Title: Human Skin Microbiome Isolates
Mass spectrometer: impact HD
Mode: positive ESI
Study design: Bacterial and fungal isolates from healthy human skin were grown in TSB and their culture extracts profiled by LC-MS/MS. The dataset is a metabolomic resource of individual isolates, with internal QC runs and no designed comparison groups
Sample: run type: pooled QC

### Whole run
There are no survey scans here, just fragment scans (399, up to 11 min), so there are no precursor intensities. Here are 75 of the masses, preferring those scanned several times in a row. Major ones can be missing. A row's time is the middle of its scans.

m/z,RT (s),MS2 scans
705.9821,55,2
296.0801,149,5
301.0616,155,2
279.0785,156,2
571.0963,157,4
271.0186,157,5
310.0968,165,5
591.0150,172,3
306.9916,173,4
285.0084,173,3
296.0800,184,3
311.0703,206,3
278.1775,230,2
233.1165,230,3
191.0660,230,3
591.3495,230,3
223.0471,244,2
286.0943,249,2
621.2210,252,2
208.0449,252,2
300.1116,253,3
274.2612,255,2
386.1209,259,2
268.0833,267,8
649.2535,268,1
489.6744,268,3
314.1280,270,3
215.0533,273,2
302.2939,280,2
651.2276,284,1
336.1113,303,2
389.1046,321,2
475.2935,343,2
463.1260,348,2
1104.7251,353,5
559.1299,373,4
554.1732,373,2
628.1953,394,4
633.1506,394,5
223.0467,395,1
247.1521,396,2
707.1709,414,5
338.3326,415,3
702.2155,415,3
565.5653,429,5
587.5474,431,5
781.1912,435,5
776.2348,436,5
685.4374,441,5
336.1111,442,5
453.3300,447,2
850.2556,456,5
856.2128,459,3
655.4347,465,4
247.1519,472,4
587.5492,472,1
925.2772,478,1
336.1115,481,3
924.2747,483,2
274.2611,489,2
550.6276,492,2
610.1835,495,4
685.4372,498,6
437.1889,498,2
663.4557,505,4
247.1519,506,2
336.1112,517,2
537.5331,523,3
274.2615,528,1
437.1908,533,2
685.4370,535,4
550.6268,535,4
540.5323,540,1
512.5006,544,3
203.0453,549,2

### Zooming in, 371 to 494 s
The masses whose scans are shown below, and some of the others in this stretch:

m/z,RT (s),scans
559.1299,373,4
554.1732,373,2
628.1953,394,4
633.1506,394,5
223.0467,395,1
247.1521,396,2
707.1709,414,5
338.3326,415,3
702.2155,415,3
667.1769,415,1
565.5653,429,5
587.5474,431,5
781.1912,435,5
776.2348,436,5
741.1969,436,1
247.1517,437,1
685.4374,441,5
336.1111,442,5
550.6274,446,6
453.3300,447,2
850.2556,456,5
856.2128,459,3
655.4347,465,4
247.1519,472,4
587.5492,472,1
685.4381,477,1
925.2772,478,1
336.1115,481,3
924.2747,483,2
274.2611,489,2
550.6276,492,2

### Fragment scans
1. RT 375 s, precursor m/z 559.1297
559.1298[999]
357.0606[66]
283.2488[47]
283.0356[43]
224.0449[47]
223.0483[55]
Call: Ion formula probably C26H25ClN6NaO3S+. This scan alone may not settle the call. Confidence 0.69.
Peak assignments: 223.0483: C11H8N2NaO2+ | 559.1298: precursor
Possible structures for C26H25ClN6O3S [M+Na]+ (probability): N#CCCN(C1CCCC1)S(=O)(=O)c1ccc(Nc2ncc3c(n2)-c2ccc(Cl)cc2NC(=O)C3)cc1: 0.08 | [C-]#[N+]CCN(C1CCCC1)S(=O)(=O)c1ccc(Nc2ncc3c(n2)-c2ccc(Cl)cc2NC(=O)C3)cc1: 0.03 | not listed: 0.89

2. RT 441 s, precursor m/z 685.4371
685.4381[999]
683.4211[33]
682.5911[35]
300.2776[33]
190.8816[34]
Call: Ion formula probably C37H67O7P2+. This scan alone may not settle the call.

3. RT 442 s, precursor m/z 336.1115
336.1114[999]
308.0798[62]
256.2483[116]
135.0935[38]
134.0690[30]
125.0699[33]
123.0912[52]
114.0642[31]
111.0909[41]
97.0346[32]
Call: Mass differences fit C2H4 to 308.0798. Low-mass fragments fit 123.0912 C7H11N2+.

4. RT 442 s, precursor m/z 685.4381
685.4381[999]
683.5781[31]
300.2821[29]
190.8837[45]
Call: Ion formula probably C37H67O7P2+. This scan alone may not settle the call.

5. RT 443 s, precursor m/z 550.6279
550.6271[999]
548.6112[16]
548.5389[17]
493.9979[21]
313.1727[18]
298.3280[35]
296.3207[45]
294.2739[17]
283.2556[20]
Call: Reads as inorganic or metal-containing ion. This scan alone may not settle the call. Confidence 0.59.

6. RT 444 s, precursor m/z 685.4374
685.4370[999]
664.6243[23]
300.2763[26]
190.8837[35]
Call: Ion formula probably C37H67O7P2+. This scan alone may not settle the call.

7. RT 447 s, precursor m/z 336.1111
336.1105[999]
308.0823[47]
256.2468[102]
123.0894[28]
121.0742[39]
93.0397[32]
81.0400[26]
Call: Ion formula probably C17H14N5O3+. This scan alone may not settle the call.

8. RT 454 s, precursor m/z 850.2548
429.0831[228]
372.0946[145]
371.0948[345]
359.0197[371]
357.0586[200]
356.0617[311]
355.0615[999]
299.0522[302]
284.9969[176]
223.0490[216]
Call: Ion formula probably C42H44NO18+. Another ion of the same compound would help confirm this. Confidence 0.79.
Peak assignments: 284.9969: C6H7NO12+• | 356.0617: C14H14NO10+ | 429.0831: C21H17O10+

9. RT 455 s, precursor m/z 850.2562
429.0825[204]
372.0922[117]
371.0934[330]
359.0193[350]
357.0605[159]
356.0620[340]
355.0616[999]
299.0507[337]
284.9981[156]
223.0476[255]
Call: Ion formula probably C42H44NO18+. Another ion of the same compound would help confirm this. Confidence 0.81.
Peak assignments: 223.0476: C10H9NO5+• | 356.0620: C14H14NO10+ | 357.0605: C18H13O8+ | 372.0922: C15H18NO10+ | 429.0825: C21H17O10+

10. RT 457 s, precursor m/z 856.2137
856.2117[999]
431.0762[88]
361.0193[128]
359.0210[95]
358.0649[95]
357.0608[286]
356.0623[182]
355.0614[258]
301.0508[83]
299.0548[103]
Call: Ion formula probably C42H40NaO18+. What was isolated is the M+1 isotope of that ion. Confidence 0.78.

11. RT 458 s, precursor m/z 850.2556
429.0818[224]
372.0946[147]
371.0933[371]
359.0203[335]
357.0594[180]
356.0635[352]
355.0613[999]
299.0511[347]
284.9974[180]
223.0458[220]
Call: Ion formula probably C42H44NO18+. Another ion of the same compound would help confirm this. Confidence 0.78.
Peak assignments: 223.0458: C7H11O8+ | 357.0594: C18H13O8+ | 429.0818: C21H17O10+

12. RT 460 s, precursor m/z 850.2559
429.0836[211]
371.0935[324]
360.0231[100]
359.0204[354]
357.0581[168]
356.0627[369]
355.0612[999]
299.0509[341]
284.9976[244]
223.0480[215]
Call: Ion formula probably C42H44NO18+. Another ion of the same compound would help confirm this. Confidence 0.78.
Peak assignments: 223.0480: C10H9NO5+• | 429.0836: C24H15NO7+•

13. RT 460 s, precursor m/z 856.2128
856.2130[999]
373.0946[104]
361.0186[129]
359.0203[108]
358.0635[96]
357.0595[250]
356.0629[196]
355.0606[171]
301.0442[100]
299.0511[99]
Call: Ion formula probably C42H40NaO18+. What was isolated is the M+1 isotope of that ion. Confidence 0.79.

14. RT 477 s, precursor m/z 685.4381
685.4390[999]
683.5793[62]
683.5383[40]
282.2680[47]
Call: Ion formula C42H63NaO4P+; adduct and structure open. Another ion of the same compound would help confirm this.

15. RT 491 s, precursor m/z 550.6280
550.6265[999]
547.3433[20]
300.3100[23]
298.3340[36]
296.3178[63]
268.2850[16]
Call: Reads as inorganic or metal-containing ion. This scan alone may not settle the call. Confidence 0.74.

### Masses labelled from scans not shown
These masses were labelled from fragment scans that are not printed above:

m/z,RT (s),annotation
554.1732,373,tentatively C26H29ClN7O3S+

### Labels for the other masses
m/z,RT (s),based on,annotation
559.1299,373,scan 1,tentatively C26H25ClN6NaO3S+
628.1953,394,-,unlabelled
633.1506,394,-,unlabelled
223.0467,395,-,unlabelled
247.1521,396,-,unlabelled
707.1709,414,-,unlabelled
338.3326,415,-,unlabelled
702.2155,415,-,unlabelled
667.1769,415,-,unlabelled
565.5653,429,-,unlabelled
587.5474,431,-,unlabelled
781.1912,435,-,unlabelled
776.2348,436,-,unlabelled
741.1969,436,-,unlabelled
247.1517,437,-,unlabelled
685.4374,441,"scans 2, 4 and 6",tentatively C37H67O7P2+
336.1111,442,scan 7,tentatively C17H14N5O3+
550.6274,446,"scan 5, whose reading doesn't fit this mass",unlabelled
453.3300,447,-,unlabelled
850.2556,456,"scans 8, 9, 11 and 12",tentatively C42H44NO18+
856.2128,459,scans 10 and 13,perhaps an isotope peak of C42H40NaO18+
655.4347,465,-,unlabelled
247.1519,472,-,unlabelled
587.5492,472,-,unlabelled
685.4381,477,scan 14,probably C42H63NaO4P+
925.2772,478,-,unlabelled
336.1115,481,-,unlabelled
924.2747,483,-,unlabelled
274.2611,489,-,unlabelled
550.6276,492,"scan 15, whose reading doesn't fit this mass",unlabelled